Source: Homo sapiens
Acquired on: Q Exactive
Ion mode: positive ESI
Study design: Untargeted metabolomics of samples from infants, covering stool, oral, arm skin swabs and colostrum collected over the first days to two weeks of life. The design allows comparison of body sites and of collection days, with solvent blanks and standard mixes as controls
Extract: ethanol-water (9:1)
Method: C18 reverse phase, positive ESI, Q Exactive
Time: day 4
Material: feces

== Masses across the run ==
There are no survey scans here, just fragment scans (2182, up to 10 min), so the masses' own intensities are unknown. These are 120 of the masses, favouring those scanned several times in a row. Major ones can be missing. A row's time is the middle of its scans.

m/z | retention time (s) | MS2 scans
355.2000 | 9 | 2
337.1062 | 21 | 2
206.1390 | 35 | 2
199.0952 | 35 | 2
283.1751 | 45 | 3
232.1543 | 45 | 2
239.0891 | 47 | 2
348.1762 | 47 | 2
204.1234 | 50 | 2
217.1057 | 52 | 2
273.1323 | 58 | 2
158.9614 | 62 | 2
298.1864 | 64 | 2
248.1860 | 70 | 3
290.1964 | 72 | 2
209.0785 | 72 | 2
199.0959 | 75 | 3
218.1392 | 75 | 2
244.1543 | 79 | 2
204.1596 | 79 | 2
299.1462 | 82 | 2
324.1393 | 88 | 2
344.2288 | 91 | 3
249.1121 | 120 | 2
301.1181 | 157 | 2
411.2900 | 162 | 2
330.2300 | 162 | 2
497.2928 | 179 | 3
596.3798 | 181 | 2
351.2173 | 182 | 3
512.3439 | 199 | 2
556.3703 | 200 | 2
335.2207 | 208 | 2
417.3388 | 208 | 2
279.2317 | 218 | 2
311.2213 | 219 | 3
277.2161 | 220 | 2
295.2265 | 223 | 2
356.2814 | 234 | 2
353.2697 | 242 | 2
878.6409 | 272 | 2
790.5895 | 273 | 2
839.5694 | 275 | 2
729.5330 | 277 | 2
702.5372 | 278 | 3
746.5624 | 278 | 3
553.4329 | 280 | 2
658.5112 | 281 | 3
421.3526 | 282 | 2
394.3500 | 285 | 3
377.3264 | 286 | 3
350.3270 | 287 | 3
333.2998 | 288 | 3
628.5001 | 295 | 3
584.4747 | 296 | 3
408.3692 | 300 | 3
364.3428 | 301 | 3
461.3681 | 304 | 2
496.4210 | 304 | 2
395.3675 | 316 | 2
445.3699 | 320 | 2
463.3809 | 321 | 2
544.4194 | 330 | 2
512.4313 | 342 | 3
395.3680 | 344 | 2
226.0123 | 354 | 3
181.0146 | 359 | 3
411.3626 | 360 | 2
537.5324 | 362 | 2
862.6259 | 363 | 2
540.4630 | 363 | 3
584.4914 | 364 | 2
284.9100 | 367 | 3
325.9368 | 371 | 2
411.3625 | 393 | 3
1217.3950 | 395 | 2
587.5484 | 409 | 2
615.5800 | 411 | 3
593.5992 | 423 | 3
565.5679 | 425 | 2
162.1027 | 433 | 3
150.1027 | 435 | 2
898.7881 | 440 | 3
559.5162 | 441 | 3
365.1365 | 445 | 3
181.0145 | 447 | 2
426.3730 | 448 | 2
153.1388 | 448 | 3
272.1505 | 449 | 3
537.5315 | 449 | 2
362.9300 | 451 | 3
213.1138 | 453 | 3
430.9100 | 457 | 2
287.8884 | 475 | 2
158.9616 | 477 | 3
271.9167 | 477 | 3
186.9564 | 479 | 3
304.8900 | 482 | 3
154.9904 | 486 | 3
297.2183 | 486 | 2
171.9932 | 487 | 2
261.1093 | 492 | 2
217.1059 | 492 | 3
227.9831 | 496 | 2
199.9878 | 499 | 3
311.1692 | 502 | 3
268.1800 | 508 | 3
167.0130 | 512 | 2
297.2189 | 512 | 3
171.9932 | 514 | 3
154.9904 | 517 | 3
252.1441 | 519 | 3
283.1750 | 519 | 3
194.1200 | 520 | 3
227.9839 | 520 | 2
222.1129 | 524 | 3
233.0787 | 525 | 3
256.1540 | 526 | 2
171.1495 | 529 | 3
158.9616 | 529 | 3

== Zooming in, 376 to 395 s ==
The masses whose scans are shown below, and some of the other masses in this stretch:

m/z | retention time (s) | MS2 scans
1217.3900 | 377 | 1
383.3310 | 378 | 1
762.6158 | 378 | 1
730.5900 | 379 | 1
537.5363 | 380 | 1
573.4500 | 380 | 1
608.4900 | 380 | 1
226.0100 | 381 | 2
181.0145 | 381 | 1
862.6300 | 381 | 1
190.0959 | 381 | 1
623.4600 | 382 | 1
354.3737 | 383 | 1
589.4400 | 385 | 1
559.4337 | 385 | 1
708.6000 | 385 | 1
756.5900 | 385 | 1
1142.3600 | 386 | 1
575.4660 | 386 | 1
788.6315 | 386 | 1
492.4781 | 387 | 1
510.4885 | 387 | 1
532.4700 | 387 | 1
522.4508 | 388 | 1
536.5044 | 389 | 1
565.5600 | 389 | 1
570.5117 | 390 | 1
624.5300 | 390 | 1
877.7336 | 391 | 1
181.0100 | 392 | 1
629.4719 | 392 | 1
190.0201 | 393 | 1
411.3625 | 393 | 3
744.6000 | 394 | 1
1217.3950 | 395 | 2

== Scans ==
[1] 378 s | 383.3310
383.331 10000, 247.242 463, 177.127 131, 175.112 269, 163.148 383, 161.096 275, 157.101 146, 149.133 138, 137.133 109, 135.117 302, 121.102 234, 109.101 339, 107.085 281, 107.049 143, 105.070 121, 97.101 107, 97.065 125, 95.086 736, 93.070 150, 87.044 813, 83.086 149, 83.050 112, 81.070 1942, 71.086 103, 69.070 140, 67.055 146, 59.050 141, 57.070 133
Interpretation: [M+H]+ of C27H42O; a weak lead is 3,5-cholestadien-7-one, CC(C)CCCC(C)C1CCC2C3C(=O)C=C4C=CCCC4(C)C3CCC12C or something close to it. Likely class: Steroids and steroid derivatives.
Fragment ions: 383.331 precursor | 247.242 C18H31+ (loss of C9H12O) | 177.127 C12H17O+ | 175.112 C12H15O+ | 163.148 C12H19+ | 161.096 C11H13O+ | 157.101 C12H13+ | 149.133 C11H17+ | 137.133 C10H17+ | 135.117 C10H15+ | 121.102 C9H13+ | 109.101 C8H13+ | 107.085 C8H11+ | 107.049 C7H7O+ | 105.070 C8H9+ | 97.101 C7H13+ | 97.065 C6H9O+ | 95.086 C7H11+ | 93.070 C7H9+ | 83.086 C6H11+ | 83.050 C5H7O+ | 81.070 C6H9+ | 71.086 C5H11+ | 69.070 C5H9+ | 67.055 C5H7+ | 59.050 C3H7O+ | 57.070 C4H9+
Ranked candidates for C27H42O [M+H]+: 3,5-cholestadien-7-one, CC(C)CCCC(C)C1CCC2C3C(=O)C=C4C=CCCC4(C)C3CCC12C (41%) | CC(C)CCCC(C)C1CCC2C3=CC=C4CC(=O)CCC4(C)C3CCC21C (20%) | CC(C)CCCC(C)C1CCC2C3=CC(=O)C4CC=CCC4(C)C3CCC21C (6%) | other (33%)

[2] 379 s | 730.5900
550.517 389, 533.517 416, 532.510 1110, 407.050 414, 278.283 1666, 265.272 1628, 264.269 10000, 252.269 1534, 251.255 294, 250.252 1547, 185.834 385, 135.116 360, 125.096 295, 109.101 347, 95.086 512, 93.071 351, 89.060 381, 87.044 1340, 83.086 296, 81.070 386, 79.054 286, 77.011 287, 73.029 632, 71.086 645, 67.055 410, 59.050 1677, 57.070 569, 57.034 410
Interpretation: Candidate ion formulas, none certain: C45H81NO4P+, score 0.09. By mass alone: 95.086 C7H11+, 87.044 C4H7O2+, 73.029 C3H5O2+, 71.086 C5H11+, 59.050 C3H7O+, 57.070 C4H9+.

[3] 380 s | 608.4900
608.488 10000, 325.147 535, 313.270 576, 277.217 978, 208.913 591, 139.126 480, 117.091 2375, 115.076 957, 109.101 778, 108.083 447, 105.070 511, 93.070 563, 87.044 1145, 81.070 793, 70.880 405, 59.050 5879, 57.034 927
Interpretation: Candidate ion formulas, none certain: C36H66NO6+, score 0.83. Under C36H66NO6+: peaks explained: 277.217 C18H29O2+, 117.091 C6H13O2+, 115.076 C6H11O2+, 109.101 C8H13+, 105.070 C8H9+, 93.070 C7H9+, 87.044 C4H7O2+, 81.070 C6H9+, 59.050 C3H7O+, 57.034 C3H5O+.

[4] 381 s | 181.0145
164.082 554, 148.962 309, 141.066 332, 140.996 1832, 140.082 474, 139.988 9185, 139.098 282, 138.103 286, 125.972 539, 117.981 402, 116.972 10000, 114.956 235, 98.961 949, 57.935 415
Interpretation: Reads as nickel adduct ion (NiC6H9N3+).

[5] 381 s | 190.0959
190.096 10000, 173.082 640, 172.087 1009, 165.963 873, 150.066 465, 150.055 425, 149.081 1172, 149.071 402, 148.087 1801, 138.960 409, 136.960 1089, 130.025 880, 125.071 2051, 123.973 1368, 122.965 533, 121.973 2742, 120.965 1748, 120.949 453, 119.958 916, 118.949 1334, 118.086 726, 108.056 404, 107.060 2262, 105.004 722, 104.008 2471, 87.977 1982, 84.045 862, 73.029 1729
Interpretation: By mass alone: 172.087 C10H10N3+, 125.071 C6H9N2O+, 118.086 C5H12NO2+, 107.060 C6H7N2+, 84.045 C4H6NO+.

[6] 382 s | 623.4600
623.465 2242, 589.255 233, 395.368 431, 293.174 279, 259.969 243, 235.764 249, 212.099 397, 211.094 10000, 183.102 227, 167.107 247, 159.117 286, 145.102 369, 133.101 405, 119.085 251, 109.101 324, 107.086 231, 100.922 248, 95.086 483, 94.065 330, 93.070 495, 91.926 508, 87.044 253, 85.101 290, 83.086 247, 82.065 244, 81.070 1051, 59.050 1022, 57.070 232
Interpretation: By mass alone: 81.070 C6H9+, 59.050 C3H7O+.

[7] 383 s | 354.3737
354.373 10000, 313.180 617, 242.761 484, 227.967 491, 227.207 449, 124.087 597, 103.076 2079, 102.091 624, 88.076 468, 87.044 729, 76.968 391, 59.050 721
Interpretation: By mass alone: 88.076 C4H10NO+, 87.044 C4H7O2+, 59.050 C3H7O+.

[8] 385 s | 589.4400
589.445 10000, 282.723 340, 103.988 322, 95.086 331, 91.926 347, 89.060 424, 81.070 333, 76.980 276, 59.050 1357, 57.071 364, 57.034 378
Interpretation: By mass alone: 95.086 C7H11+, 89.060 C4H9O2+, 81.070 C6H9+, 59.050 C3H7O+, 57.071 C4H9+, 57.034 C3H5O+.

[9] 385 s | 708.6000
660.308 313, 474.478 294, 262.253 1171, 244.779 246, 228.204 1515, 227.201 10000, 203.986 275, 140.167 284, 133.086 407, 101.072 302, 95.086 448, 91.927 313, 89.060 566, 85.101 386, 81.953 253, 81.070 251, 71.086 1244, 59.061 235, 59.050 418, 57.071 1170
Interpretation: By mass alone: 89.060 C4H9O2+, 71.086 C5H11+, 57.071 C4H9+.

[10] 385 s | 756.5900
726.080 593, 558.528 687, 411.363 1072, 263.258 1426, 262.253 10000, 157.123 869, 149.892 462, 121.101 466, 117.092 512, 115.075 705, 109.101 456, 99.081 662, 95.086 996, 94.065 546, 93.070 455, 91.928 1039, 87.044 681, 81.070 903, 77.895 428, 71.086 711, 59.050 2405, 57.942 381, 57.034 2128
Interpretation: A weak lead: PE O-38:3, C43H82NO7P, [M+H]+.
Fragment ions: 558.528 C37H68NO2+ (loss of C6H15O5P) | 411.363 C29H47O+ | 262.253 C18H32N+ | 157.123 C9H17O2+ | 121.101 C9H13+ | 117.092 C6H13O2+ | 115.075 C6H11O2+ | 109.101 C8H13+ | 99.081 C6H11O+ | 95.086 C7H11+ | 94.065 C6H8N+ | 93.070 C7H9+ | 87.044 C4H7O2+ | 81.070 C6H9+ | 71.086 C5H11+ | 59.050 C3H7O+ | 57.034 C3H5O+

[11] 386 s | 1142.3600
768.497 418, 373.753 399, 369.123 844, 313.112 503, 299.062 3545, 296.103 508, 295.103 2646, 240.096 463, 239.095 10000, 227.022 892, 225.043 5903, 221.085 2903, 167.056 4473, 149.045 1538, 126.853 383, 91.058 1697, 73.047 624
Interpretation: Likely siloxane background ion.

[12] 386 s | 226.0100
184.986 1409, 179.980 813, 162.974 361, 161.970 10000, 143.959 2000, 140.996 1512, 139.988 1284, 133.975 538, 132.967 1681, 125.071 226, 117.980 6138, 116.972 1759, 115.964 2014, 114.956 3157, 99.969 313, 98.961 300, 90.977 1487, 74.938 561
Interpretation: Likely inorganic or metal-containing ion.

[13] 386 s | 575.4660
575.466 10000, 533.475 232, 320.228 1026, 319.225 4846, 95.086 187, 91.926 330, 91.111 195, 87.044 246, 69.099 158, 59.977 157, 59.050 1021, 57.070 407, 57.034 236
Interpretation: C34H64NaO5+; most likely C34H64O5 as [M+Na]+. No structure assigned. Another ion of the same compound would help confirm this.
Fragment ions: 575.466 precursor | 319.225 C18H32NaO3+ | 87.044 C4H7O2+ | 59.050 C3H7O+ | 57.070 C4H9+ | 57.034 C3H5O+

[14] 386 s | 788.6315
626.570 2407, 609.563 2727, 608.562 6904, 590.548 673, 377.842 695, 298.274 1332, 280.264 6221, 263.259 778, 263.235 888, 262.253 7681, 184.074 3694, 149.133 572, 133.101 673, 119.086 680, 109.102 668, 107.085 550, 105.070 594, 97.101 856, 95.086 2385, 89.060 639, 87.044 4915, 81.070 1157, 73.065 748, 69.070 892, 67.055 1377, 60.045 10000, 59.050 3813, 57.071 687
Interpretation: By mass alone: 149.133 C11H17+, 133.101 C10H13+, 119.086 C9H11+, 109.102 C8H13+, 107.085 C8H11+, 105.070 C8H9+, 97.101 C7H13+, 95.086 C7H11+, 89.060 C4H9O2+, 87.044 C4H7O2+, 81.070 C6H9+, 73.065 C4H9O+, 69.070 C5H9+, 67.055 C5H7+, 60.045 C2H6NO+, 59.050 C3H7O+, 57.071 C4H9+.

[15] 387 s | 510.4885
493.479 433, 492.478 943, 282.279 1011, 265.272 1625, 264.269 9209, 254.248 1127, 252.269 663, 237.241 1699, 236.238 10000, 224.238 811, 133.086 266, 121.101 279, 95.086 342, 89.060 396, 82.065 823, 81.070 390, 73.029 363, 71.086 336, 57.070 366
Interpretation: Level 3: Cer 32:1;O2 | C32H63NO3 | [M+H]+.
Fragment ions: 492.478 C32H62NO2+ (loss of H2O) | 282.279 C18H36NO+ | 264.269 C18H34N+ | 254.248 C16H32NO+ | 252.269 C17H34N+ | 236.238 C16H30N+ | 224.238 C15H30N+ | 82.065 C5H8N+

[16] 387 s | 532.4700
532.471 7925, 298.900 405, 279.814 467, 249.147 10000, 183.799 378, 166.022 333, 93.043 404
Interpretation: Comes out with scan 15, and the two masses fit one molecule, C32H63NO3, as [M+H]+ there and [M+Na]+ here. A weak lead: Cer 32:1;O2, C32H63NO3, [M+Na]+. Another ion of the same compound would help confirm this.
Fragment ions: 532.471 precursor | 249.147 C13H22NaO3+

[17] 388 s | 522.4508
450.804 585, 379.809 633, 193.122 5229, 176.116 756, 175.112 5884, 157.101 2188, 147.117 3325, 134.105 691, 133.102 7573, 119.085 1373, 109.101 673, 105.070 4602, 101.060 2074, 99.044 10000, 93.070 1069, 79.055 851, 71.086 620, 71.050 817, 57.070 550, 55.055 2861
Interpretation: Candidate ion formulas, none certain: C32H60NO4+, score 0.66. Under C32H60NO4+: assigned ions: 193.122 C12H17O2+, 175.112 C12H15O+, 157.101 C12H13+, 147.117 C11H15+, 133.102 C10H13+, 119.085 C9H11+, 109.101 C8H13+, 105.070 C8H9+, 101.060 C5H9O2+, 99.044 C5H7O2+, 93.070 C7H9+, 79.055 C6H7+, 71.086 C5H11+, 71.050 C4H7O+, 57.070 C4H9+, 55.055 C4H7+.

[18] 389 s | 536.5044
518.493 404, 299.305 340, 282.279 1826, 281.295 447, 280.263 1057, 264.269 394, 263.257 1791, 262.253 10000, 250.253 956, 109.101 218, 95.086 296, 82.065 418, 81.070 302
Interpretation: A weak lead: Cer 34:2;O2, C34H65NO3, [M+H]+.
Fragment ions: 518.493 C34H64NO2+ (loss of H2O) | 282.279 C18H36NO+ | 280.263 C18H34NO+ | 262.253 C18H32N+ | 250.253 C17H32N+ | 82.065 C5H8N+

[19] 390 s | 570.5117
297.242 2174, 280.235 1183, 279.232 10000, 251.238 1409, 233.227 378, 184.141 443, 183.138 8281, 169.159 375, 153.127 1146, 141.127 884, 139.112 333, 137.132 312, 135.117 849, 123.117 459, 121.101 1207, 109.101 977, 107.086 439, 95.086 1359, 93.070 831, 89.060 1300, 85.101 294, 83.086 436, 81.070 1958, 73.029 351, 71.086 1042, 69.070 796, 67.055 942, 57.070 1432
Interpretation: Elutes with scan 13, and together they fit one molecule, C34H64O5, as [M+Na]+ there and [M+NH4]+ here. The ion is then C34H68NO5+.
Fragment ions: 297.242 C18H33O3+ | 279.232 C18H31O2+ | 251.238 C17H31O+ | 183.138 C11H19O2+ | 153.127 C10H17O+ | 141.127 C9H17O+ | 135.117 C10H15+ | 123.117 C9H15+ | 121.101 C9H13+ | 109.101 C8H13+ | 107.086 C8H11+ | 95.086 C7H11+ | 93.070 C7H9+ | 83.086 C6H11+ | 81.070 C6H9+ | 71.086 C5H11+ | 69.070 C5H9+ | 67.055 C5H7+ | 57.070 C4H9+

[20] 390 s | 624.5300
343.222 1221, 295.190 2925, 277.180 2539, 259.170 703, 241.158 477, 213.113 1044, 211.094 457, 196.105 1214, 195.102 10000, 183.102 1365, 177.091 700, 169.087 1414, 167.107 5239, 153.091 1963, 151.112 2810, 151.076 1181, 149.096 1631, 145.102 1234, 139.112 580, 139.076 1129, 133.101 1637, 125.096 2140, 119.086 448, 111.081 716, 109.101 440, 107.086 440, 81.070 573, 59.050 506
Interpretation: By mass alone: 149.096 C10H13O+, 145.102 C11H13+, 133.101 C10H13+, 125.096 C8H13O+, 111.081 C7H11O+, 81.070 C6H9+, 59.050 C3H7O+.

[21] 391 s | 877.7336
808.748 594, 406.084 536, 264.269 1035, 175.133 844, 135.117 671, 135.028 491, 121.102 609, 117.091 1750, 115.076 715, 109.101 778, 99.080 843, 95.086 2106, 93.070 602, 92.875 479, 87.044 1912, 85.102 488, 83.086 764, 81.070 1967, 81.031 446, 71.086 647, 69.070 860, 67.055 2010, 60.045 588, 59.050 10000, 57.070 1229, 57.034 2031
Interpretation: By mass alone: 135.117 C10H15+, 121.102 C9H13+, 115.076 C6H11O2+, 109.101 C8H13+, 95.086 C7H11+, 93.070 C7H9+, 87.044 C4H7O2+, 83.086 C6H11+, 81.070 C6H9+, 71.086 C5H11+, 69.070 C5H9+, 67.055 C5H7+, 60.045 C2H6NO+, 59.050 C3H7O+, 57.070 C4H9+, 57.034 C3H5O+.

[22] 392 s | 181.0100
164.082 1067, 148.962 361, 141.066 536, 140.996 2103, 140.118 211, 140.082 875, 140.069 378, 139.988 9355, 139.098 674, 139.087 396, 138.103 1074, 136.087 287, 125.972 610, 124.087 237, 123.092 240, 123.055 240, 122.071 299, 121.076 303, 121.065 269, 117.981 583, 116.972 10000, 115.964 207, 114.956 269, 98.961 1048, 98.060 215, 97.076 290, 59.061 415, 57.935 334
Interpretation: Unknown.

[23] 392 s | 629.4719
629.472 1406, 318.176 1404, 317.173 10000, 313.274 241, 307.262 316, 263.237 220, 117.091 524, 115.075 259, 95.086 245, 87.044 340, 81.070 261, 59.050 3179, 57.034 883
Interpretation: By mass alone: 59.050 C3H7O+, 57.034 C3H5O+.

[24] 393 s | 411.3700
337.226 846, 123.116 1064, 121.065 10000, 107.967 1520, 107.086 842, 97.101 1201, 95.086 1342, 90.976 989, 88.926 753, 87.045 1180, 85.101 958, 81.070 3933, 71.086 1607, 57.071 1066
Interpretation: By mass alone: 123.116 C9H15+, 107.086 C8H11+, 97.101 C7H13+, 95.086 C7H11+, 87.045 C4H7O2+, 85.101 C6H13+, 81.070 C6H9+, 71.086 C5H11+, 57.071 C4H9+.

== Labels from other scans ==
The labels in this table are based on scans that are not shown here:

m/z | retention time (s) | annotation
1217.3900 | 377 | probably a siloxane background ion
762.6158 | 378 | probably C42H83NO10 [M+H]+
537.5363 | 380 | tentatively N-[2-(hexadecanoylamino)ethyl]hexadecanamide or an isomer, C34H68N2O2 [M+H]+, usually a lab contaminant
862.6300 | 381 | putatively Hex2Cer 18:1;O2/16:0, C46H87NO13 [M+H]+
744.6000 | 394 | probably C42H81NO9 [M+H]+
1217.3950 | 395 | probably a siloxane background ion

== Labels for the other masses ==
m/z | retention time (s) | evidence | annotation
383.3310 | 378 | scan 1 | tentatively 3,5-cholestadien-7-one or an isomer, C27H42O [M+H]+
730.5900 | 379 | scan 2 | unknown
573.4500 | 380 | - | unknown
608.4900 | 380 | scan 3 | unknown
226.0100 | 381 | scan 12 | probably an inorganic or metal-containing ion
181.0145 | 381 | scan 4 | probably a nickel adduct ion
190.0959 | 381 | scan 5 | unknown
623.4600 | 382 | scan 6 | unknown
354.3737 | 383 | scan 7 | unknown
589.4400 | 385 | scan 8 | unknown
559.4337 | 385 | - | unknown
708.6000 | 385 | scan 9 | unknown
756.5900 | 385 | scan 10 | tentatively PE O-38:3, C43H82NO7P [M+H]+
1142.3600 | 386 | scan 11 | probably a siloxane background ion
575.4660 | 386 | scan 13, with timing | probably [M+Na]+ of the molecule that gives 570.5117 (C34H64O5)
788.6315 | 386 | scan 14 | unknown
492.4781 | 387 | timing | probably [M+H-H2O]+ of the molecule that gives 510.4885 (Cer 32:1;O2)
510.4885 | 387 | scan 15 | Cer 32:1;O2, C32H63NO3 [M+H]+
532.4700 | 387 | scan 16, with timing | probably [M+Na]+ of the molecule that gives 510.4885 (Cer 32:1;O2)
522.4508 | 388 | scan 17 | unknown
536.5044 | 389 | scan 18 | tentatively Cer 34:2;O2, C34H65NO3 [M+H]+
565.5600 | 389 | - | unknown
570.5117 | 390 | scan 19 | probably C34H64O5 [M+NH4]+
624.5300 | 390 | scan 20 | unknown
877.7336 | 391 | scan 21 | unknown
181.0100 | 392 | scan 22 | unknown
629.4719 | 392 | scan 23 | unknown
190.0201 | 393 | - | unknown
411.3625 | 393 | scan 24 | unknown

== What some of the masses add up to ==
- At 387 s, 3 masses probably come from one molecule, Cer 32:1;O2 (C32H63NO3): 510.4885 [M+H]+, 532.4700 [M+Na]+ and 492.4781 [M+H-H2O]+.
- At 390 s, 2 masses probably come from one molecule, C34H64O5: 570.5117 [M+NH4]+ and 575.4660 [M+Na]+.